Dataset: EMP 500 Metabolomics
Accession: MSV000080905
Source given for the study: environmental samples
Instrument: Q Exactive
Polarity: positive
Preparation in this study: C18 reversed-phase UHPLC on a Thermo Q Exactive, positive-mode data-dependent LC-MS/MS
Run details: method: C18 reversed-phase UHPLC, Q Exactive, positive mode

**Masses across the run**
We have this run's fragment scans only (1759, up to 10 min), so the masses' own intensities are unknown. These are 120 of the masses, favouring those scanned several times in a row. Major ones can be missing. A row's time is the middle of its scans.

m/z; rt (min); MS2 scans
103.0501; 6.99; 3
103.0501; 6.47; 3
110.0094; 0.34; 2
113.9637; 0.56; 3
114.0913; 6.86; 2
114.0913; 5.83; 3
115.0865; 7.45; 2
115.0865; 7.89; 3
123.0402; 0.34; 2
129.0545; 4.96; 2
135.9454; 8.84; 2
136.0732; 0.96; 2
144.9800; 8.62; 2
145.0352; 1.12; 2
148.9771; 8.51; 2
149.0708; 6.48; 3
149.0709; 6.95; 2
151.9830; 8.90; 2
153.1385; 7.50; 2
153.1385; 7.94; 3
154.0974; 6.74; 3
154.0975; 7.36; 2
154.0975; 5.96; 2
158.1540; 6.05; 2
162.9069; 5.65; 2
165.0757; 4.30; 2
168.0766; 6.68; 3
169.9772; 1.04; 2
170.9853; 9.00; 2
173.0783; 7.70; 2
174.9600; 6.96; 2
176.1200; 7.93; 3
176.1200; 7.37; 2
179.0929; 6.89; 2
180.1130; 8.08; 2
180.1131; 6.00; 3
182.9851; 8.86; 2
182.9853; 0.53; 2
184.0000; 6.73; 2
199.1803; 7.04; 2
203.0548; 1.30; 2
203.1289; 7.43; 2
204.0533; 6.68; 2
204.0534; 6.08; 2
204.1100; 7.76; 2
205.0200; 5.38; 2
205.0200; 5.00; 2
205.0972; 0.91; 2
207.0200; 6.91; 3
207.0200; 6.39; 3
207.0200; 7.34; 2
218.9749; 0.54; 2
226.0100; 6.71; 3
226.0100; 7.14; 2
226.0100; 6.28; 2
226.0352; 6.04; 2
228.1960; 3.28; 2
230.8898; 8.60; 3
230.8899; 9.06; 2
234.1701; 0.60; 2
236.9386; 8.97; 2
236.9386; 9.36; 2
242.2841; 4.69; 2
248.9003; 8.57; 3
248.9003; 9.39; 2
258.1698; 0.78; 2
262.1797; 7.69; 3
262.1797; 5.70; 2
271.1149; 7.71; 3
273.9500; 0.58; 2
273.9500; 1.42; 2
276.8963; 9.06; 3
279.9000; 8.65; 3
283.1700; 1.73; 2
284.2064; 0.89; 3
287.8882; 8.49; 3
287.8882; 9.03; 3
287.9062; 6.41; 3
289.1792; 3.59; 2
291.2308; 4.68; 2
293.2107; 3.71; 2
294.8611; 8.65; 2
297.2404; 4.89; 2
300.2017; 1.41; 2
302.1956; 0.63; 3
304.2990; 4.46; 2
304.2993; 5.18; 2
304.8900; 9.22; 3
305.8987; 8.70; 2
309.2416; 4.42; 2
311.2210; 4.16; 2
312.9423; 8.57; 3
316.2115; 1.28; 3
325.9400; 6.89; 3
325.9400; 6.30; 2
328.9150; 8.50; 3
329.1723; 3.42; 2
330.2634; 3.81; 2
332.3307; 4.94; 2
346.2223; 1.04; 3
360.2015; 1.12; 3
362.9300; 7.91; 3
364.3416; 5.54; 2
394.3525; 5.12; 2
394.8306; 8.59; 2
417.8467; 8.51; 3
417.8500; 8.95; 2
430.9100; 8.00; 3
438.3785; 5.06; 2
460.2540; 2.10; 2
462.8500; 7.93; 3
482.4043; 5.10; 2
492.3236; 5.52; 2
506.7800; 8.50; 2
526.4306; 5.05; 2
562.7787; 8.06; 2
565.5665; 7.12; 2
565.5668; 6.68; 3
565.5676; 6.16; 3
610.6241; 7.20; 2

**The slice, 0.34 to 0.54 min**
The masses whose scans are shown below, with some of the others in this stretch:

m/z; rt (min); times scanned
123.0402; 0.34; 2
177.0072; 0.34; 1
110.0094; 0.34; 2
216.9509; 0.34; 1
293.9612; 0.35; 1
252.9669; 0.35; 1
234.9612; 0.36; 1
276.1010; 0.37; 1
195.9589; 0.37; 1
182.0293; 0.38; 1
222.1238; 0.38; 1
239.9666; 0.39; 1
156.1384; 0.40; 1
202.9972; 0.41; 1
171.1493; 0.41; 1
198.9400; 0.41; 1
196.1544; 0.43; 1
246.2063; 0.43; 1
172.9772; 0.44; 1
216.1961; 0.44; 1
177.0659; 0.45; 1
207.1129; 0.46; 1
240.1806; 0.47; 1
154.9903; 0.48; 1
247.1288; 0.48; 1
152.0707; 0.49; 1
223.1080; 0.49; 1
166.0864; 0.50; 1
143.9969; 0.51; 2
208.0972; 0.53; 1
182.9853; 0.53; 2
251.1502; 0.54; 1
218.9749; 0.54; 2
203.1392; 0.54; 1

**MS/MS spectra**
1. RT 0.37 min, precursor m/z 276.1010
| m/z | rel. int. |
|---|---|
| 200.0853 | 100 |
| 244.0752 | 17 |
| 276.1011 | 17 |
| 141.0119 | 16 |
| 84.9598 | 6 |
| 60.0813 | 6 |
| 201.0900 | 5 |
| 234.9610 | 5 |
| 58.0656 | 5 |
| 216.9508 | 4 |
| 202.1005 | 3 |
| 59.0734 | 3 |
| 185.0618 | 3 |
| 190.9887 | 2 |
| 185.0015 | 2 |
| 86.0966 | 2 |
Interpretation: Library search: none. Tentative formulas, best first: C10H18N3O4S+, score 0.47. Neutral losses: CH4O to 244.0752. Fragments with one fitting formula: 60.0813 C3H10N+.

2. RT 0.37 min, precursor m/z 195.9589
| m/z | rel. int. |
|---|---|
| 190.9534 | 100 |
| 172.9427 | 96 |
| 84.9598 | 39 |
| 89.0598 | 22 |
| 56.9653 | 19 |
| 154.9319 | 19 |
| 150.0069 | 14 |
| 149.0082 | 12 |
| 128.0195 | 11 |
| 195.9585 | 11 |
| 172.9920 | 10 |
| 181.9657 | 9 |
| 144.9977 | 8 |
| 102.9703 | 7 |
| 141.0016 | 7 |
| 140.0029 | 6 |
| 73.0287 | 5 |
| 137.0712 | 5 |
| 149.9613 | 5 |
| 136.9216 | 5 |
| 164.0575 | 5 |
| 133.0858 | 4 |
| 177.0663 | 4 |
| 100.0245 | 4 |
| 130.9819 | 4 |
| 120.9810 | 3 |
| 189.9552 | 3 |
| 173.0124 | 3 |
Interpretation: Reads as inorganic or metal-containing ion. Estimated probability 0.80.

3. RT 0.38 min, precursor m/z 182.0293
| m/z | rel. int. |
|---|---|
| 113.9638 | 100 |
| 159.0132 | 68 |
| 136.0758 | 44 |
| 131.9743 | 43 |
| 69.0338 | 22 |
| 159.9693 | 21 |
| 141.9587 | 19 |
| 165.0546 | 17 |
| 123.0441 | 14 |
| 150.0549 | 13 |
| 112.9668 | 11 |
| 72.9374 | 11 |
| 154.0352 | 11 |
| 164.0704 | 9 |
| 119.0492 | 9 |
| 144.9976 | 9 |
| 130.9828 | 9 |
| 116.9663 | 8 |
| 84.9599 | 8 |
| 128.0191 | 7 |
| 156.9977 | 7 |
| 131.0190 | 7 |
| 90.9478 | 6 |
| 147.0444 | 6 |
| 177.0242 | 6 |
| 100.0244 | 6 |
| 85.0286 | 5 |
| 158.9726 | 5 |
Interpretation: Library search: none. Formula: undetermined. Neutral losses: CO to 154.0352. Fragments with one fitting formula: 69.0338 C4H5O+.

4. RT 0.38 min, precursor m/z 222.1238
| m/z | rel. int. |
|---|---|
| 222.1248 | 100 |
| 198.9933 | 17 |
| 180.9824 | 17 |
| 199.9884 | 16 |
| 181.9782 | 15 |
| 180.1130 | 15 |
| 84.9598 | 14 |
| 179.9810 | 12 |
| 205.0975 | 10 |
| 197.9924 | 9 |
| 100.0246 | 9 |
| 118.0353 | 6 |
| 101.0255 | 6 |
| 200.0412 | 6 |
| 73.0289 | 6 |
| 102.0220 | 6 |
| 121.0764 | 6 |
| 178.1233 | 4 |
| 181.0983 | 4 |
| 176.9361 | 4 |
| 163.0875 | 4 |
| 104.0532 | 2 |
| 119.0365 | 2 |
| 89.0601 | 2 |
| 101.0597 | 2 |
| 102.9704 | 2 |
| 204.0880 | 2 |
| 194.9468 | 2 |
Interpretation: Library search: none. Formula: undetermined. Neutral losses: NH3 to 205.0975, C2H2O to 180.1130. Fragments with one fitting formula: 89.0601 C4H9O2+, 73.0289 C3H5O2+.

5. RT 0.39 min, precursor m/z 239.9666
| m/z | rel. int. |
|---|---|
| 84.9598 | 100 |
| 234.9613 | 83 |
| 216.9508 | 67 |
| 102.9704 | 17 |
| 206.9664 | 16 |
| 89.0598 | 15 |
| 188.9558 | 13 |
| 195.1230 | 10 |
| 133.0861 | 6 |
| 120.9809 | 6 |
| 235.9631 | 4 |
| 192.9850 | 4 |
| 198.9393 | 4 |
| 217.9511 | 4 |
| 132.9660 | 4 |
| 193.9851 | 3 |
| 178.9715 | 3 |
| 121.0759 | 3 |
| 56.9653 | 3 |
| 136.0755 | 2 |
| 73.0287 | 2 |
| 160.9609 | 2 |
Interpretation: Probably not a sample metabolite as such: calcium adduct ion, CaC3H6NO9+. Estimated probability 0.56.

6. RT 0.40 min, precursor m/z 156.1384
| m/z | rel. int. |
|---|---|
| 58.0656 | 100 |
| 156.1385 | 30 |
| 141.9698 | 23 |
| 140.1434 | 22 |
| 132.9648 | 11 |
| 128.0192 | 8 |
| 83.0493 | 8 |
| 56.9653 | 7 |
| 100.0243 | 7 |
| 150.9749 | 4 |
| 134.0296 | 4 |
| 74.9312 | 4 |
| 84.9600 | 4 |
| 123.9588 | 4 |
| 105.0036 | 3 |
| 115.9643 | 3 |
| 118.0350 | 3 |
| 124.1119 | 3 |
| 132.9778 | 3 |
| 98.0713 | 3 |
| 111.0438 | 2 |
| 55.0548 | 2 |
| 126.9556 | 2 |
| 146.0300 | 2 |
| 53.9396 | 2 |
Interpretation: [M+H]+ of C9H17NO; best candidate, uncertain: Triacetonamine, CC1(C)CC(=O)CC(C)(C)N1. Estimated probability 0.63.
Annotated peaks: m/z 156.1385 precursor; m/z 83.0493 C5H7O+ loss of C4H11N; m/z 58.0656 C3H8N+ loss of C6H10O
Ranked candidates for C9H17NO [M+H]+: Triacetonamine, CC1(C)CC(=O)CC(C)(C)N1, p=0.63; 2,2,6,6-tetramethylpiperidin-3-one, CC1(C)CCC(=O)C(C)(C)N1, p=0.03; other, p=0.34

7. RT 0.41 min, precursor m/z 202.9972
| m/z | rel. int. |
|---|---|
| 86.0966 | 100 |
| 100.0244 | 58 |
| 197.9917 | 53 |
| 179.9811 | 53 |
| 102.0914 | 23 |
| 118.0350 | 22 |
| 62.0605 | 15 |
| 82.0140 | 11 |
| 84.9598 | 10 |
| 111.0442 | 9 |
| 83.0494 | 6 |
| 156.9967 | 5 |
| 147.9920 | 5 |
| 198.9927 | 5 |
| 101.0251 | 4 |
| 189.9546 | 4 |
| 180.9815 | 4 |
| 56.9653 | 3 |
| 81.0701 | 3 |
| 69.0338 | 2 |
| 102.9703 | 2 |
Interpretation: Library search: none. Formula: undetermined.

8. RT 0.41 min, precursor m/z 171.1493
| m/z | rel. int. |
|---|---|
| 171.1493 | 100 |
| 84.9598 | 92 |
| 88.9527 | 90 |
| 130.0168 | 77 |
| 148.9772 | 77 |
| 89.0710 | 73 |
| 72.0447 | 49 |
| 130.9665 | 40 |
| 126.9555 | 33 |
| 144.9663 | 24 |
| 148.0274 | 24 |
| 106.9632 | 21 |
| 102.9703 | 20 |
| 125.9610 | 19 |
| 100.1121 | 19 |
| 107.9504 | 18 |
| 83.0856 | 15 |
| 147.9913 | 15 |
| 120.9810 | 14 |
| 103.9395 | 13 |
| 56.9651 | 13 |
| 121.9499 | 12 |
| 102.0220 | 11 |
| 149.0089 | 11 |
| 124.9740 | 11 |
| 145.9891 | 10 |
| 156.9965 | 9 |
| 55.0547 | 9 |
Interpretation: Best ion formula, uncertain: C9H19N2O+. Some main peaks are unassigned, so the spectrum may be mixed.

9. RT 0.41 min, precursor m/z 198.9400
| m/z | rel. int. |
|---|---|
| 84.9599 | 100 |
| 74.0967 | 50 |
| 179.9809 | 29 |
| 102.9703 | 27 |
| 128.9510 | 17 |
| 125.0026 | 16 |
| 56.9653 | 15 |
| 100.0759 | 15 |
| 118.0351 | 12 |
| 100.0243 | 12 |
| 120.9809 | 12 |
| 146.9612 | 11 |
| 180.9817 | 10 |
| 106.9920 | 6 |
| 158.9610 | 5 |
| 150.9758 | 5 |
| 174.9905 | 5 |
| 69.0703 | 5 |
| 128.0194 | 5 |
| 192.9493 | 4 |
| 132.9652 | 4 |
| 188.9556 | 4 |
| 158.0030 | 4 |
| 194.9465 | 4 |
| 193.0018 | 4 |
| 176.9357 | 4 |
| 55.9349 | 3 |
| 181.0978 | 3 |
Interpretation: Reads as inorganic or metal-containing ion. This scan alone may not settle the call. Estimated probability 0.78.

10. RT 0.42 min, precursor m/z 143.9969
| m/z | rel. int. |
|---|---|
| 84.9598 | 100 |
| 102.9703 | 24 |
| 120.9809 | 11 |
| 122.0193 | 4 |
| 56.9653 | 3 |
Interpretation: Reads as inorganic or metal-containing ion. Estimated probability 0.80.

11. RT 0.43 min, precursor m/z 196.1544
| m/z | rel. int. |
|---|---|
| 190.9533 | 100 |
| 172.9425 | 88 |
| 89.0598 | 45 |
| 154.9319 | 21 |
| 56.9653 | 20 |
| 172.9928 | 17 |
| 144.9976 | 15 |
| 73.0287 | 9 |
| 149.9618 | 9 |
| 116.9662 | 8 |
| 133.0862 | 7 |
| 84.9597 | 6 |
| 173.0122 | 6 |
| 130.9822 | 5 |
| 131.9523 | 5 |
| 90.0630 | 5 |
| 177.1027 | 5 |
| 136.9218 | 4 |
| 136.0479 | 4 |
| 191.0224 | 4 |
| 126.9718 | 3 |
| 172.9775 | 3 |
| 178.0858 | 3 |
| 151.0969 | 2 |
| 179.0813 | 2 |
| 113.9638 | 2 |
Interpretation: Best ion formula, uncertain: C8H22NO4+. Some main peaks are unassigned, so the spectrum may be mixed.

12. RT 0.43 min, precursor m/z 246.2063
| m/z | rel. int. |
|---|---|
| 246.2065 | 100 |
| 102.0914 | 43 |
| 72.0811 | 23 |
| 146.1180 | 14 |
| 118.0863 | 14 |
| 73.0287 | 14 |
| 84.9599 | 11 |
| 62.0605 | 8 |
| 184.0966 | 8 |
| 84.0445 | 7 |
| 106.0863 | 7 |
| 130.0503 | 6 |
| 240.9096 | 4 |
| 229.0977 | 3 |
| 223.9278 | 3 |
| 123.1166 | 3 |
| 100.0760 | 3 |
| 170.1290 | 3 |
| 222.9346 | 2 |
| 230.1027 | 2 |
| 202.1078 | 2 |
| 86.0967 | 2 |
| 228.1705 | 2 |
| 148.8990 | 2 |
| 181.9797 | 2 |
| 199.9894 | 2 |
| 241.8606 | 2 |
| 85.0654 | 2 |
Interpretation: Best ion formula, uncertain: C13H28NO3+. Estimated probability 0.59.
Annotated peaks: m/z 246.2065 precursor; m/z 146.1180 C7H16NO2+ loss of C6H12O; m/z 123.1166 C9H15+; m/z 118.0863 C5H12NO2+ loss of C8H16O; m/z 106.0863 C4H12NO2+ loss of C9H16O; m/z 102.0914 C5H12NO+ loss of C8H16O2; m/z 100.0760 C5H10NO+ loss of C8H18O2; m/z 86.0967 C5H12N+ loss of C8H16O3; m/z 84.0445 C4H6NO+; m/z 73.0287 C3H5O2+ loss of C10H23NO; m/z 72.0811 C4H10N+ loss of C9H18O3; m/z 62.0605 C2H8NO+ loss of C11H20O2

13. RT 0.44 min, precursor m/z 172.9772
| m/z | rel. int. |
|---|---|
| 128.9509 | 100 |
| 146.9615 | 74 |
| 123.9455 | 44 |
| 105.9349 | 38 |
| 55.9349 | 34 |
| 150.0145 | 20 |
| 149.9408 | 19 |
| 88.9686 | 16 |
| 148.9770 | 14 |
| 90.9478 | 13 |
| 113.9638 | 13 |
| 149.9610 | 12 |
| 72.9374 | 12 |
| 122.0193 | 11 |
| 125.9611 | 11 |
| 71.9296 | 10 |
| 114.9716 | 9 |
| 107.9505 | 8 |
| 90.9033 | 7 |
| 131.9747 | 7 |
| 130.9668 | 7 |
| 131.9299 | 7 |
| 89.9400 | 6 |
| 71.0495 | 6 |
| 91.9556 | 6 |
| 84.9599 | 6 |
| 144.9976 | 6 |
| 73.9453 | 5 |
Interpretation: Reads as inorganic or metal-containing ion. Estimated probability 0.80.

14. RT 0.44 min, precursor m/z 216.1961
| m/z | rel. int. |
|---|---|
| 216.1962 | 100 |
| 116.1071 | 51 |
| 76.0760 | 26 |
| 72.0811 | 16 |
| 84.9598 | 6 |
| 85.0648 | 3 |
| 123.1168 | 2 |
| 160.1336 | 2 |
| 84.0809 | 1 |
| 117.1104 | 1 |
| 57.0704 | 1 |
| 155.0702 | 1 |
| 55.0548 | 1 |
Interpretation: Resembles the [M+H]+ spectrum of 4-Hydroxy-1-(2-hydroxyethyl)-2,2,6,6-tetramethylpiperidine (CC1(C)CC(O)CC(C)(C)N1CCO, m/z 202.1802); the precursor differs by +CH2. 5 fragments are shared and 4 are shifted. Likely C12H25NO2, observed as [M+H]+. The scaffold is a hypothesis.
Annotated peaks: m/z 216.1962 precursor; m/z 123.1168 C9H15+; m/z 116.1071 C6H14NO+ loss of C6H12O; m/z 85.0648 C5H9O+ loss of C7H17NO; m/z 84.0809 C5H10N+ loss of C7H16O2; m/z 76.0760 C3H10NO+ loss of C9H16O; m/z 72.0811 C4H10N+ loss of C8H16O2; m/z 57.0704 C4H9+ loss of C8H17NO2; m/z 55.0548 C4H7+ loss of C8H19NO2

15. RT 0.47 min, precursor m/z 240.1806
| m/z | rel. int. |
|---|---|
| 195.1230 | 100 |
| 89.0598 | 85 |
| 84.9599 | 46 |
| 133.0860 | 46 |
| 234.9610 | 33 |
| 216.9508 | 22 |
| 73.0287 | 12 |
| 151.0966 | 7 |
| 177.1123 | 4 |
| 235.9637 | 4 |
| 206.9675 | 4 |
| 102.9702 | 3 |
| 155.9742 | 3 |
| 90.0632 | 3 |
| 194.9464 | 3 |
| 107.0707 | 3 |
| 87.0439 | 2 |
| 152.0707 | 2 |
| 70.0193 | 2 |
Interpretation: [M+NH4]+ of C10H22O5; best candidate, uncertain: 3,6,9,12-Tetraoxatetradecan-1-ol, CCOCCOCCOCCOCCO. Estimated probability 0.51. Class: Organooxygen compounds.
Annotated peaks: m/z 195.1230 C8H19O5+ loss of C2H7N; m/z 177.1123 C8H17O4+; m/z 151.0966 C6H15O4+ loss of C4H11NO; m/z 89.0598 C4H9O2+; m/z 73.0287 C3H5O2+
Ranked candidates for C10H22O5 [M+NH4]+: 3,6,9,12-Tetraoxatetradecan-1-ol, CCOCCOCCOCCOCCO, p=0.51; other, p=0.49

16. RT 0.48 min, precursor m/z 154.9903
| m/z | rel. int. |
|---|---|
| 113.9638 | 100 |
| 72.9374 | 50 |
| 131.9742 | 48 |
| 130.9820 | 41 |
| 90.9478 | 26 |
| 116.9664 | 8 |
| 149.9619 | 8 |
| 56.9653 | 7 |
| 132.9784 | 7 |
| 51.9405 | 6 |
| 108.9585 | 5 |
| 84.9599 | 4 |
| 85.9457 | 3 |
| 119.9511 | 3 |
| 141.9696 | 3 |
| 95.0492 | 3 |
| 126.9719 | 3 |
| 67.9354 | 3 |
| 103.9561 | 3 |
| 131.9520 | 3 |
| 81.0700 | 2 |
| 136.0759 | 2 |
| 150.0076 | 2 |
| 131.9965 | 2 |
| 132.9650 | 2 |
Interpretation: Reads as inorganic or metal-containing ion. Estimated probability 0.80.

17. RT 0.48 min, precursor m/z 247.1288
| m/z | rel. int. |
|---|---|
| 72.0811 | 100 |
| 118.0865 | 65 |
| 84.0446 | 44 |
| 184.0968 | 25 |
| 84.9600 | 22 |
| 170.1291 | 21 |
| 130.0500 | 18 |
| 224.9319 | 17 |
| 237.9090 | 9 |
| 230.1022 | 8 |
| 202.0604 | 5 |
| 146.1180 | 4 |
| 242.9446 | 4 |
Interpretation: [M+H]+ of C10H18N2O5; best candidate, uncertain: gamma-glutamylvaline, CC(C)C(NC(=O)CCC(N)C(=O)O)C(=O)O. Estimated probability 0.69. Class: Carboxylic acids and derivatives.
Annotated peaks: m/z 230.1022 C10H16NO5+ loss of NH3; m/z 184.0968 C9H14NO3+ loss of CH5NO2; m/z 146.1180 C7H16NO2+ loss of C3H3NO3; m/z 130.0500 C5H8NO3+ loss of C5H11NO2; m/z 118.0865 C5H12NO2+ loss of C5H7NO3; m/z 84.0446 C4H6NO+ loss of C6H13NO4; m/z 72.0811 C4H10N+ loss of C6H9NO5
Ranked candidates for C10H18N2O5 [M+H]+: gamma-glutamylvaline, CC(C)C(NC(=O)CCC(N)C(=O)O)C(=O)O, p=0.69; 2-amino-5-[[(1S)-1-carboxybutyl]amino]-5-oxopentanoic acid, CCCC(NC(=O)CCC(N)C(=O)O)C(=O)O, p=0.04; other, p=0.27

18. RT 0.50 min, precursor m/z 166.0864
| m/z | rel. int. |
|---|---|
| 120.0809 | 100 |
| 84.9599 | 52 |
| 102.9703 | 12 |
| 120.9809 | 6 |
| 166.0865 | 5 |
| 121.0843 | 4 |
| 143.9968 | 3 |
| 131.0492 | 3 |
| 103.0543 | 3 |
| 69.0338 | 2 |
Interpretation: [M+H]+ of C9H11NO2, probably Phenylalanine, NC(Cc1ccccc1)C(=O)O. Estimated probability 0.83.
Annotated peaks: m/z 166.0865 precursor; m/z 120.0809 C8H10N+ phenylalanine immonium
Ranked candidates for C9H11NO2 [M+H]+: Phenylalanine, NC(Cc1ccccc1)C(=O)O, p=0.83; other, p=0.17

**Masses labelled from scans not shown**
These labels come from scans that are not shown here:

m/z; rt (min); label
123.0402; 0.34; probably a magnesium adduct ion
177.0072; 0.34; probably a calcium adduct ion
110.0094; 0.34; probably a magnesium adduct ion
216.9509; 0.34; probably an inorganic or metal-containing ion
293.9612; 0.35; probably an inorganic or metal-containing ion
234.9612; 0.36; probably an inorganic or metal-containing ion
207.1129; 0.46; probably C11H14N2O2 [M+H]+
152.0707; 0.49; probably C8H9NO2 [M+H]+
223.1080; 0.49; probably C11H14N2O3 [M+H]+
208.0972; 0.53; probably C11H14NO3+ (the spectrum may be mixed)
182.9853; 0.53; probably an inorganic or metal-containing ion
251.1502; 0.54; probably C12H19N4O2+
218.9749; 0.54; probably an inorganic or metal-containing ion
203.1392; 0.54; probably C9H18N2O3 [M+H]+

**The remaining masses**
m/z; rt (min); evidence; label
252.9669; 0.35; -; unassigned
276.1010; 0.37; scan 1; unassigned
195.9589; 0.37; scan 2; probably an inorganic or metal-containing ion
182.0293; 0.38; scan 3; unassigned
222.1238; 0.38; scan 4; unassigned
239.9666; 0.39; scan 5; probably a calcium adduct ion
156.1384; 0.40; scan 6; tentatively Triacetonamine, C9H17NO [M+H]+, usually a lab contaminant
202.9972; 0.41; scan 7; unassigned
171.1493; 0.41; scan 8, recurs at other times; tentatively C9H19N2O+ (the spectrum may be mixed) (perhaps background, or a peak's tail)
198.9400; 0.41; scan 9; probably an inorganic or metal-containing ion
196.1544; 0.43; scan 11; tentatively C8H22NO4+ (the spectrum may be mixed)
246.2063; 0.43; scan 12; tentatively C13H28NO3+
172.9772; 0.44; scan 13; probably an inorganic or metal-containing ion
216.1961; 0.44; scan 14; probably C12H25NO2 [M+H]+
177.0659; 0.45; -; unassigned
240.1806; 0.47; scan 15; tentatively 3,6,9,12-Tetraoxatetradecan-1-ol, C10H22O5 [M+NH4]+, usually a lab contaminant
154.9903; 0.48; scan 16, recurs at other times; probably an inorganic or metal-containing ion (perhaps background, or a peak's tail)
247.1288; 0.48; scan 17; tentatively gamma-glutamylvaline, C10H18N2O5 [M+H]+
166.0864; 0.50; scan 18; likely Phenylalanine, C9H11NO2 [M+H]+
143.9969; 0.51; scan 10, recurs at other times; probably an inorganic or metal-containing ion (perhaps background, or a peak's tail)